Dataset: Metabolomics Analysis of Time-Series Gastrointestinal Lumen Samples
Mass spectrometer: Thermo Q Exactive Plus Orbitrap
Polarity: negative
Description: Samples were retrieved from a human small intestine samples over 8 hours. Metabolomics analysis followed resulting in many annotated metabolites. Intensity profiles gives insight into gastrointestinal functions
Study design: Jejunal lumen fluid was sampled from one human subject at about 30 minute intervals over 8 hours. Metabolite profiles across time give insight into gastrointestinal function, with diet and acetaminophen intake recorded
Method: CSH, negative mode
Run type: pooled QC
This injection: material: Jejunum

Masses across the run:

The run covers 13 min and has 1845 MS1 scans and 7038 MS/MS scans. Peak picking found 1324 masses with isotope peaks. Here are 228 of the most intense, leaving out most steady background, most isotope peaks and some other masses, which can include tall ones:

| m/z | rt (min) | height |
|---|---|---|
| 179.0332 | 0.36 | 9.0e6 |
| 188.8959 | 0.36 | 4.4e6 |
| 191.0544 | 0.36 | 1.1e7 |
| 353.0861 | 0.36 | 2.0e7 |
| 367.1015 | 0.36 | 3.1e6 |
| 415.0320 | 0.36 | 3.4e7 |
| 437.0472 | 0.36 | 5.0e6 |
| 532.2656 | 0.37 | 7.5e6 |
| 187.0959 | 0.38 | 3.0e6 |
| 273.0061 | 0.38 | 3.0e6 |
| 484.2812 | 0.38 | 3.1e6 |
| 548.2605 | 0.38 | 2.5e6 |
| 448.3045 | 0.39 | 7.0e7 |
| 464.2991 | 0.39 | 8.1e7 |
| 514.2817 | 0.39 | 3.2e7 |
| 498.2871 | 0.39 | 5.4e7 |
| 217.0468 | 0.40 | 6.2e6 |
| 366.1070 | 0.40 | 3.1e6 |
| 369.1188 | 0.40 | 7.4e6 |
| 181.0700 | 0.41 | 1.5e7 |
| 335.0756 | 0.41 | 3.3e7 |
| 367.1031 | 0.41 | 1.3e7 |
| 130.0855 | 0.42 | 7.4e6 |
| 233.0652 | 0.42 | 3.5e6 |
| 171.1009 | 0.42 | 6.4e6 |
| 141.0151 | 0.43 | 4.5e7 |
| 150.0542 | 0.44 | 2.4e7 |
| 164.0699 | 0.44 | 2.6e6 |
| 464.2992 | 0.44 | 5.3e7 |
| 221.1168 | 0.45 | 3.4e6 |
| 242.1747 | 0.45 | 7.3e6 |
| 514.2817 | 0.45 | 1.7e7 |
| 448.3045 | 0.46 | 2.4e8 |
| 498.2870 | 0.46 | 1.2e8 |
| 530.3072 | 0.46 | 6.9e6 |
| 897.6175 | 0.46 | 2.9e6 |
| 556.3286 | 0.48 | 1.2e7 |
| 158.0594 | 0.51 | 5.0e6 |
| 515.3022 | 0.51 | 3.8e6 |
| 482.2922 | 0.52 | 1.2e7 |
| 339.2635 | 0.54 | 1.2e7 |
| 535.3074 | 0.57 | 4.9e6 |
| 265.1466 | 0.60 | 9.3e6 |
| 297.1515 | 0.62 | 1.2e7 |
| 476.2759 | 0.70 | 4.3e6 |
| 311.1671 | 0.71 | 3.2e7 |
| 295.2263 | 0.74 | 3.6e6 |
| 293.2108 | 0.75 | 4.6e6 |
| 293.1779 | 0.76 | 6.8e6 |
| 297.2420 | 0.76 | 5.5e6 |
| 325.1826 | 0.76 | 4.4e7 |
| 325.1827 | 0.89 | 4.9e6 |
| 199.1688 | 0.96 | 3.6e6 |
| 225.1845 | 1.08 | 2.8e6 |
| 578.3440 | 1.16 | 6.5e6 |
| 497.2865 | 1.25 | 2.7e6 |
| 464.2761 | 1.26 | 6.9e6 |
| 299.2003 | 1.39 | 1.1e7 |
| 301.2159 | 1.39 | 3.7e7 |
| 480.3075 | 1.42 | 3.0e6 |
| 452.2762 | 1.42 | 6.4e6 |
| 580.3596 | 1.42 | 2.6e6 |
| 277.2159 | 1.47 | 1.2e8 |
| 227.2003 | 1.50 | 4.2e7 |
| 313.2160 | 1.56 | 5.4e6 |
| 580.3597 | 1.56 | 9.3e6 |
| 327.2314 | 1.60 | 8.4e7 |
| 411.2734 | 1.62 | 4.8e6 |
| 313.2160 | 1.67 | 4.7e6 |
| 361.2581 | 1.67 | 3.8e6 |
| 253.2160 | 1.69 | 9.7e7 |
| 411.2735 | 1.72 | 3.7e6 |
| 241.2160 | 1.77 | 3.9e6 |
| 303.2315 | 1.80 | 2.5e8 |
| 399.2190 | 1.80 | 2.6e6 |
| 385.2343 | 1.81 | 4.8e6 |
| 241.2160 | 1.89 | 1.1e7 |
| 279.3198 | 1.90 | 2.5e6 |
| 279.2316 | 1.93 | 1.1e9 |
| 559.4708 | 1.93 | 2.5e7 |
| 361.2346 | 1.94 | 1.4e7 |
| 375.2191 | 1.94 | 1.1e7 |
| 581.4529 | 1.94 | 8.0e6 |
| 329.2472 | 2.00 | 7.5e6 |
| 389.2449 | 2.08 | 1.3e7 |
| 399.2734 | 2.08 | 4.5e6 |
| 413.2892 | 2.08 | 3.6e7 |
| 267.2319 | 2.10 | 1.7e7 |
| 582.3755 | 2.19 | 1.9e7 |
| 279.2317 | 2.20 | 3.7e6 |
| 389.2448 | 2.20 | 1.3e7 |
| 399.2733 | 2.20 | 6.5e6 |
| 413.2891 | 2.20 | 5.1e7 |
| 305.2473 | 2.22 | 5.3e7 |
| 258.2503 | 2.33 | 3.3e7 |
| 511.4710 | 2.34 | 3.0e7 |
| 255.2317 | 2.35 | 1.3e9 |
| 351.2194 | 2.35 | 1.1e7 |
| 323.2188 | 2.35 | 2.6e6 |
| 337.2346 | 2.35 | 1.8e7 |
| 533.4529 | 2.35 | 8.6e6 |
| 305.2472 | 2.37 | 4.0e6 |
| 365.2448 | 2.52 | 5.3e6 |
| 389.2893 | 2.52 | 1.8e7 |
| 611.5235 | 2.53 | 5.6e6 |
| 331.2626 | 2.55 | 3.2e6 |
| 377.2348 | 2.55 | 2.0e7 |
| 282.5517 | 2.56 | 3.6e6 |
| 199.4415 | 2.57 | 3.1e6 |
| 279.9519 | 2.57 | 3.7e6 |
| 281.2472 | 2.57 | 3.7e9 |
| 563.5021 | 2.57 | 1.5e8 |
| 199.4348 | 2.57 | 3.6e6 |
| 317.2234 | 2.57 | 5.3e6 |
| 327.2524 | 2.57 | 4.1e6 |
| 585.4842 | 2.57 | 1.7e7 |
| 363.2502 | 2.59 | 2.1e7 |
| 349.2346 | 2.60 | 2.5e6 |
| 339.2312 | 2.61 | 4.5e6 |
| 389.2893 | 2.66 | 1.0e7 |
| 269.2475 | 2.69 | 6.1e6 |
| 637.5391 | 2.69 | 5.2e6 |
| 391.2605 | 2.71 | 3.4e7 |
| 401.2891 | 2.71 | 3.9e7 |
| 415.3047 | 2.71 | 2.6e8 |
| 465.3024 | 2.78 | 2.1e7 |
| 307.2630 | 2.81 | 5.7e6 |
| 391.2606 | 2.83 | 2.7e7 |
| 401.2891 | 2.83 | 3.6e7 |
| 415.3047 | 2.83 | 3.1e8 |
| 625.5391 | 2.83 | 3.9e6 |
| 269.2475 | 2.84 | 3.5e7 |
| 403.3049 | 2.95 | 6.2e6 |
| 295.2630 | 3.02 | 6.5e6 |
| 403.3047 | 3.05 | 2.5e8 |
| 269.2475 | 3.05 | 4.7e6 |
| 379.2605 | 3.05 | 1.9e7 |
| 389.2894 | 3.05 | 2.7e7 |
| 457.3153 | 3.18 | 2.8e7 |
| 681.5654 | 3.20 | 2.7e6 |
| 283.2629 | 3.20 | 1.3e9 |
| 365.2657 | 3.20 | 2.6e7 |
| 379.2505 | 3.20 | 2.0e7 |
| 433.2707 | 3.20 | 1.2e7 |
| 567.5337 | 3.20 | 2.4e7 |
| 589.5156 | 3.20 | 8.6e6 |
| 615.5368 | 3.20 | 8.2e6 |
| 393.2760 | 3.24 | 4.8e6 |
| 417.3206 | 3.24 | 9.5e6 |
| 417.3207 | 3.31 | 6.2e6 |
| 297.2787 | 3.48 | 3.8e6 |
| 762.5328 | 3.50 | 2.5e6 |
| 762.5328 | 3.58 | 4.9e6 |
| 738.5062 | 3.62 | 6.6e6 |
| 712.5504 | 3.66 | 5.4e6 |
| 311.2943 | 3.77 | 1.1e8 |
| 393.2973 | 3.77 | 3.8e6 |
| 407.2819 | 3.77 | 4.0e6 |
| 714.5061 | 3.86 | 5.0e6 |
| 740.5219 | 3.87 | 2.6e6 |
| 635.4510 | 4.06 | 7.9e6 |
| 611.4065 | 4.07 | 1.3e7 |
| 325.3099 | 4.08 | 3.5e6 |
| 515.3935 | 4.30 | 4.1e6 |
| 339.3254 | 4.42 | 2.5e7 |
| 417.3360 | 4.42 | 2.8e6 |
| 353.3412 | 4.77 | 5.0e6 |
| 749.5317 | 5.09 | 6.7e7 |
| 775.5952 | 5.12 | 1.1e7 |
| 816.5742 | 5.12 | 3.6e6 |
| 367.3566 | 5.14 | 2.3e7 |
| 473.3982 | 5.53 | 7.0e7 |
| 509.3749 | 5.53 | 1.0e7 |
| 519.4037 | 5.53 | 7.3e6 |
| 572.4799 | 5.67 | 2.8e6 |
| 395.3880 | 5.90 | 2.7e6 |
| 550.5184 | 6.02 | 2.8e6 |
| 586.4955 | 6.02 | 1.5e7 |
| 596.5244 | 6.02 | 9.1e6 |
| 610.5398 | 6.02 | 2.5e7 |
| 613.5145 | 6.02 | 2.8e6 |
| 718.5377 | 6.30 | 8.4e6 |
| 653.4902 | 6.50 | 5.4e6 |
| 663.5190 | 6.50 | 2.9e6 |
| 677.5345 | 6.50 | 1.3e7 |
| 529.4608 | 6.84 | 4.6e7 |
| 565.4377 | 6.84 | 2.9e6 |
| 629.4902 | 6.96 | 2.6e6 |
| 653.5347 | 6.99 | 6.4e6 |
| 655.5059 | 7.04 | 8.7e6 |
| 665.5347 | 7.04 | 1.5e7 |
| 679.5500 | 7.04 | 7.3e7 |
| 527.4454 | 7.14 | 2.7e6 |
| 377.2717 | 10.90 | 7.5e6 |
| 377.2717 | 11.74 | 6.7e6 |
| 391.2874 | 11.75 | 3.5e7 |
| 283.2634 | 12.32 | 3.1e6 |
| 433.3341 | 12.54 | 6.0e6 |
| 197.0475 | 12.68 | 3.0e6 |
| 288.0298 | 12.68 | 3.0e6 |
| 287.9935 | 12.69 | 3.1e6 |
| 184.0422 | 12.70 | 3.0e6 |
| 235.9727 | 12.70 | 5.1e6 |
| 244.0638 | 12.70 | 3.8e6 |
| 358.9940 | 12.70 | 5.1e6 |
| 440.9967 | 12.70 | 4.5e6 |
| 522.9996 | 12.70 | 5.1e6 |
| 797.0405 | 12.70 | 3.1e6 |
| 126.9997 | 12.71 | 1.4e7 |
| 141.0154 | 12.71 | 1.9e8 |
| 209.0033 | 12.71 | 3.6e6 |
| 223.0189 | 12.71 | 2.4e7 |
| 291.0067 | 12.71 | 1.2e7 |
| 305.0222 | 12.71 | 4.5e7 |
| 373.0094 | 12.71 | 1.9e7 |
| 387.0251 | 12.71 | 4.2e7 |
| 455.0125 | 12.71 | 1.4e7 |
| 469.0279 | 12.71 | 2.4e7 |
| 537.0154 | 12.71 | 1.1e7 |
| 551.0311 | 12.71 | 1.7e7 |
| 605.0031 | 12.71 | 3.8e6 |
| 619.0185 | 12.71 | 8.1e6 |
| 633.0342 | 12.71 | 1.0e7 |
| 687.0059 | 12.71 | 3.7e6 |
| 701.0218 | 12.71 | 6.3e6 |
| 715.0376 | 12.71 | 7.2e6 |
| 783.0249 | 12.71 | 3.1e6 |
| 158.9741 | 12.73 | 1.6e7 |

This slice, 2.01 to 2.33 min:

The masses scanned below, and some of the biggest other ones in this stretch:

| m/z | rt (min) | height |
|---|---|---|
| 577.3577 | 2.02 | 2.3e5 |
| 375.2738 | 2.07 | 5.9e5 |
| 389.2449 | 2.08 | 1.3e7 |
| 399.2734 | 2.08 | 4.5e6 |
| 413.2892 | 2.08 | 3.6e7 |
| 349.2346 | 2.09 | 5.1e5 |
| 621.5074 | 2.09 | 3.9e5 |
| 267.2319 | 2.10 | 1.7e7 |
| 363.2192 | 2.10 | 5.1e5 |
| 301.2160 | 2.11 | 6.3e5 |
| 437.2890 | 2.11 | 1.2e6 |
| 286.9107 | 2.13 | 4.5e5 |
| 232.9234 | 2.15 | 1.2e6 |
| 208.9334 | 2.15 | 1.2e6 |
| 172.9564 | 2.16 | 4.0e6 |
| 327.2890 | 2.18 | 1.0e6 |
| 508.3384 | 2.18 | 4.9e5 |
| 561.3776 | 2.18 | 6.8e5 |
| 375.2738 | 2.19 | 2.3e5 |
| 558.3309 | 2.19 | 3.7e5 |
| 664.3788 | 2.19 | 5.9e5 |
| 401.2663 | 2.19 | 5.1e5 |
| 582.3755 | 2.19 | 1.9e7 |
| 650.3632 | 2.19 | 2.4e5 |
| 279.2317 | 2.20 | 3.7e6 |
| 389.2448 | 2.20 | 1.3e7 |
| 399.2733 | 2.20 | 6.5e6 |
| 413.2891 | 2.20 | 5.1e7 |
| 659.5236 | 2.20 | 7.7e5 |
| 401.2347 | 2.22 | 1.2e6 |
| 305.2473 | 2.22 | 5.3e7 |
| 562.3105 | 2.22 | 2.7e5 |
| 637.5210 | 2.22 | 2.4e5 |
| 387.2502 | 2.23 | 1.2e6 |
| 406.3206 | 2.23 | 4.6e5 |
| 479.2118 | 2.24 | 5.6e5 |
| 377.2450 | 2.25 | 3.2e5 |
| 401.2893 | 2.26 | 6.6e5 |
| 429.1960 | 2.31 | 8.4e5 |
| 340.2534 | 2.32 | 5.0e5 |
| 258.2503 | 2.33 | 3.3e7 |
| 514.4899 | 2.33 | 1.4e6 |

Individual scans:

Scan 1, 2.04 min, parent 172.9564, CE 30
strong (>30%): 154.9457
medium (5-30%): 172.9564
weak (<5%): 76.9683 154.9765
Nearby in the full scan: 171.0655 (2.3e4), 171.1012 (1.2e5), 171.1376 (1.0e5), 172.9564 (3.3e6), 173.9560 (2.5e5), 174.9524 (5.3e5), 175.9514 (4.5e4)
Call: Tentative composition C7H3Cl2O-. Possibly formed in the source. Estimated probability 0.83.

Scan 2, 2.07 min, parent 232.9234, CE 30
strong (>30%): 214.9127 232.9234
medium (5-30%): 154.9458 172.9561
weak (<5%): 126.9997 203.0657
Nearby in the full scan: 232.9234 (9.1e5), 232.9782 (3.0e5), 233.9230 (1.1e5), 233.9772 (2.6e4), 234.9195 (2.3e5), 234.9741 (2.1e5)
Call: Likely inorganic or metal-containing ion. Estimated probability 0.80.

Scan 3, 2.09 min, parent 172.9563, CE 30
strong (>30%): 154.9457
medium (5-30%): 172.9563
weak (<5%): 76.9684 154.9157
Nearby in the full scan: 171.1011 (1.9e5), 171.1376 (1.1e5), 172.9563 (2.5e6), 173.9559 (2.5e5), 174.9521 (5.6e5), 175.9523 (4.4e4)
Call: Tentative composition C7H3Cl2O-. Possibly formed in the source. Estimated probability 0.89.

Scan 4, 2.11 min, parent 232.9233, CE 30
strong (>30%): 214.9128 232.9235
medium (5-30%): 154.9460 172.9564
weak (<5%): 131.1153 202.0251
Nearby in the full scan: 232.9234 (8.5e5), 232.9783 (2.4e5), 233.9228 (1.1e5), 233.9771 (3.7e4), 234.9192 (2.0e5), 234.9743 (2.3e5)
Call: Likely inorganic or metal-containing ion. Estimated probability 0.80.

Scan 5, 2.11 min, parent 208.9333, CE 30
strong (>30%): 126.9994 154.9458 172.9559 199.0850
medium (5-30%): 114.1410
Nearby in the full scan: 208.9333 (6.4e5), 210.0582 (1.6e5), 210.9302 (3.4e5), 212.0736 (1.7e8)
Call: Tentative composition C7H4Cl3O-. A better scan would help confirm this. Much of the strong signal is not assigned to this ion.

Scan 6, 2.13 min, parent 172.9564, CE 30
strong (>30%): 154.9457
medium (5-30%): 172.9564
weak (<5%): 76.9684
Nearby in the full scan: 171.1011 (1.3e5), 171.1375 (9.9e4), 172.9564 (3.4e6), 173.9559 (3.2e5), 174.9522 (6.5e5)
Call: Tentative composition C7H3Cl2O-. Possibly formed in the source. Estimated probability 0.89.

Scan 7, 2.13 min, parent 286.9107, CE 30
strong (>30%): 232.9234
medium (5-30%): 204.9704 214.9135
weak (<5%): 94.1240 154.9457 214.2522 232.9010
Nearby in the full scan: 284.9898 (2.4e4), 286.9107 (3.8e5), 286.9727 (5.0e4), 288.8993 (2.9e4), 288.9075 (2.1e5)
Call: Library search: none. Ranked ion formulas (unconfirmed): C10H5BrClO3- 0.54. Top candidate: [M-H]- of C10H6BrClO3.

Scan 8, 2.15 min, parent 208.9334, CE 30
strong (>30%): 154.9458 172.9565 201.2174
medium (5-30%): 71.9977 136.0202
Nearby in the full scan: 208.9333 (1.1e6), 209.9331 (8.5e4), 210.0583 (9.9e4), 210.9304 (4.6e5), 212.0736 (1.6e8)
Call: Tentative composition C7H4Cl3O-. A better scan would help confirm this. Estimated probability 0.89.
Peak assignments: 172.9565 C7H3Cl2O- (HCl lost)

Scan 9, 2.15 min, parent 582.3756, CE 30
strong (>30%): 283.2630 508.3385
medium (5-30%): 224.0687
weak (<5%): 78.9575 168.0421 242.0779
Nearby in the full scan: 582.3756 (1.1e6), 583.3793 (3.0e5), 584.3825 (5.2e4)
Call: Lipid LPC 18:0 (C26H54NO7P, [M+CH3COO]-), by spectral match.
Peak assignments: 508.3385 C25H51NO7P- (C3H6O2 lost) | 283.2630 C18H35O2- | 242.0779 C7H17NO6P- | 224.0687 C7H15NO5P- | 168.0421 C4H11NO4P-

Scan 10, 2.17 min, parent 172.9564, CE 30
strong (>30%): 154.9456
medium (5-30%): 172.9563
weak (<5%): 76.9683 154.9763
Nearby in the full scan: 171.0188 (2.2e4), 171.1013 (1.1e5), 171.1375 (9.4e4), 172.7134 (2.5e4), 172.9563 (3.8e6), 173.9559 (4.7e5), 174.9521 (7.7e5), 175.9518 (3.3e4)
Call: Tentative composition C7H3Cl2O-. Possibly formed in the source. Estimated probability 0.89.

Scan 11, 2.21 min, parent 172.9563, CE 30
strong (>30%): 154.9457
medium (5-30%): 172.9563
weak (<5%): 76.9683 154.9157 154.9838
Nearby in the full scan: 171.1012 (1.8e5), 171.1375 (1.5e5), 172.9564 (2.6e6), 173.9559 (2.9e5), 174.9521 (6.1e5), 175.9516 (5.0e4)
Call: The ion is C7H3Cl2O-. Possibly formed in the source. Estimated probability 0.96.

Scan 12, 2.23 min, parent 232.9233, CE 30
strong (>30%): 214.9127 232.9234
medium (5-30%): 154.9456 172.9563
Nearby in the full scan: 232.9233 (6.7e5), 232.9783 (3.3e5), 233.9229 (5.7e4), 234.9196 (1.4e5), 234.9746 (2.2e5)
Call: Likely inorganic or metal-containing ion. Estimated probability 0.80.

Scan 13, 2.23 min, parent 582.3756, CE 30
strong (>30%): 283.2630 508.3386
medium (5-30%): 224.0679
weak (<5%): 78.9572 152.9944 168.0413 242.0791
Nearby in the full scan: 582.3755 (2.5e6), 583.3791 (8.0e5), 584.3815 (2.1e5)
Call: C26H54NO7P, seen as [M+CH3COO]-: LPC 18:0.
Peak assignments: 508.3386 C25H51NO7P- (C3H6O2 lost) | 283.2630 C18H35O2- | 242.0791 C7H17NO6P- | 224.0679 C7H15NO5P- | 168.0413 C4H11NO4P- | 152.9944 C3H6O5P-

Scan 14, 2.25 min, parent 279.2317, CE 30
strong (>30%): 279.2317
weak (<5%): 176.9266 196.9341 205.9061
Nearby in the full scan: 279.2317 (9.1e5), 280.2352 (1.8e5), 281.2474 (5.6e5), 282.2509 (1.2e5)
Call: Tentative composition C18H31O2-.

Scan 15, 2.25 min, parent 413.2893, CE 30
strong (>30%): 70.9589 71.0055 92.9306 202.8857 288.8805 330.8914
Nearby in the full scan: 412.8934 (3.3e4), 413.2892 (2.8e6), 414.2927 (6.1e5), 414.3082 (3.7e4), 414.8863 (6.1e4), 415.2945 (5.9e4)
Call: Tentative composition C23H41O6-. A better scan would help confirm this. Much of the strong signal is not assigned to this ion.

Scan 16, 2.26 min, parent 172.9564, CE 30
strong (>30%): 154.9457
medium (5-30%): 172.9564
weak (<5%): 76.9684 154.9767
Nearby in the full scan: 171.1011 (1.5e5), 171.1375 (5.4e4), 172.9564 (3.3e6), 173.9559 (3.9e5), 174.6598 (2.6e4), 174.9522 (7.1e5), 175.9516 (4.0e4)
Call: The ion is C7H3Cl2O-. Possibly formed in the source. Estimated probability 0.96.

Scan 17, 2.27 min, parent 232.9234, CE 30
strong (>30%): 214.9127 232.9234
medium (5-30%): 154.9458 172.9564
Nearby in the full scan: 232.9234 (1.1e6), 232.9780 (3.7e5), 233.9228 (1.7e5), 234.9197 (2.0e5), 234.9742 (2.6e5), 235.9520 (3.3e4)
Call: Likely inorganic or metal-containing ion. Estimated probability 0.80.

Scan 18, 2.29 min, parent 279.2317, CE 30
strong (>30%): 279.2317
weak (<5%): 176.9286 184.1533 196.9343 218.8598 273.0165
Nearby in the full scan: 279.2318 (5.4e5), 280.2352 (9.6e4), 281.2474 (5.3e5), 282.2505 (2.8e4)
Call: Tentative composition C18H31O2-.

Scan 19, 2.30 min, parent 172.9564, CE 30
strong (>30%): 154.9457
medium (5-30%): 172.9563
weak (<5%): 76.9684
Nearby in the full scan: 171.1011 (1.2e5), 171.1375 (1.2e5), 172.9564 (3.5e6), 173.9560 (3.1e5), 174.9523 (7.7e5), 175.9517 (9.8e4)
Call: The ion is C7H3Cl2O-. Possibly formed in the source. Estimated probability 0.96.

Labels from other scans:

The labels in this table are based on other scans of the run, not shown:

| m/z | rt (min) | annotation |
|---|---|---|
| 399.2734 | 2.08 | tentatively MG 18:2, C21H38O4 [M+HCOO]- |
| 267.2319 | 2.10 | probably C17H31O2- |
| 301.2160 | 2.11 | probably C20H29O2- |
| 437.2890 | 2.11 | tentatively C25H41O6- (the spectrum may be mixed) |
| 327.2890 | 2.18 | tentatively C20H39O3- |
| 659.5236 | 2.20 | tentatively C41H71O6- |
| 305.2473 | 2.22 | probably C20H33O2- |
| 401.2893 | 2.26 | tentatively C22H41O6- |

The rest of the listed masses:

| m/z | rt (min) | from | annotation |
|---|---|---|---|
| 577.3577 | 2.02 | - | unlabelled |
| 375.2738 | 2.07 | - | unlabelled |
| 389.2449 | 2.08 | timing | probably [M+Cl]- of the molecule that gives 399.2734 (tentatively MG 18:2) |
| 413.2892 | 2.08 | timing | probably [M+CH3COO]- of the molecule that gives 399.2734 (tentatively MG 18:2) |
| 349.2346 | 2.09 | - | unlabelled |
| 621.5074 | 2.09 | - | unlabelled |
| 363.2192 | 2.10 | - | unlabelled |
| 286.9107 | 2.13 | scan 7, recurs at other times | unlabelled (perhaps background, or a peak's tail) |
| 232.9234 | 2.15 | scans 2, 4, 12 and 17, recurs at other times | probably an inorganic or metal-containing ion (perhaps background, or a peak's tail) |
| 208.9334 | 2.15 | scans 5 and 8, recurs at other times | tentatively C7H4Cl3O- (the spectrum may be mixed) (perhaps background, or a peak's tail) |
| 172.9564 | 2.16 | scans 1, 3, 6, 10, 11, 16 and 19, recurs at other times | tentatively C7H3Cl2O- (perhaps background, or a peak's tail) |
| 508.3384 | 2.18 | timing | probably an in-source fragment of the molecule that gives 582.3755 (putatively LPC 18:0) |
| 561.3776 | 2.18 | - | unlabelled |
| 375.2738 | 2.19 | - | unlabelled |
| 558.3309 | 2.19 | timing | probably [M+Cl]- of the molecule that gives 582.3755 (putatively LPC 18:0) |
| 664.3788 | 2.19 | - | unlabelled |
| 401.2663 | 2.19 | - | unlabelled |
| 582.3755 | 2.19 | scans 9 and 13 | putatively LPC 18:0, C26H54NO7P [M+CH3COO]- |
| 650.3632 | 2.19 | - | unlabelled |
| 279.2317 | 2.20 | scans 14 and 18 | tentatively C18H31O2- |
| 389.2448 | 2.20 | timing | probably [M+Cl]- of the molecule that gives 413.2891 (tentatively C21H38O4) |
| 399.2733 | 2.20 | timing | probably [M+HCOO]- of the molecule that gives 413.2891 (tentatively C21H38O4) |
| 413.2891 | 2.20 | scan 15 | tentatively C23H41O6- (the spectrum may be mixed), which with 399.2733 and 389.2448 fits [M+CH3COO]- of C21H38O4 |
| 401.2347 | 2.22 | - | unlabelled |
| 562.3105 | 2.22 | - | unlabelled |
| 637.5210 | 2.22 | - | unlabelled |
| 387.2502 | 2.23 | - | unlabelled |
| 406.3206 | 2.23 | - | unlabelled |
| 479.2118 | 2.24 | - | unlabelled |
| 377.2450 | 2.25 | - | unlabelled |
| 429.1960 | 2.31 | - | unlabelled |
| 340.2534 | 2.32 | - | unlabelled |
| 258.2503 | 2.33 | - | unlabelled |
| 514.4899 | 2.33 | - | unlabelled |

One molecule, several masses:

- At 2.08 min, 3 masses probably come from one molecule, tentatively MG 18:2 (C21H38O4): 399.2734 [M+HCOO]-, 413.2892 [M+CH3COO]- and 389.2449 [M+Cl]-.
- At 2.19 min, 3 masses probably come from one molecule, putatively LPC 18:0 (C26H54NO7P): 582.3755 [M+CH3COO]-, 558.3309 [M+Cl]- and 508.3384 fragment.
- At 2.20 min, 3 masses probably come from one molecule, C21H38O4: 413.2891 [M+CH3COO]-, 399.2733 [M+HCOO]- and 389.2448 [M+Cl]-.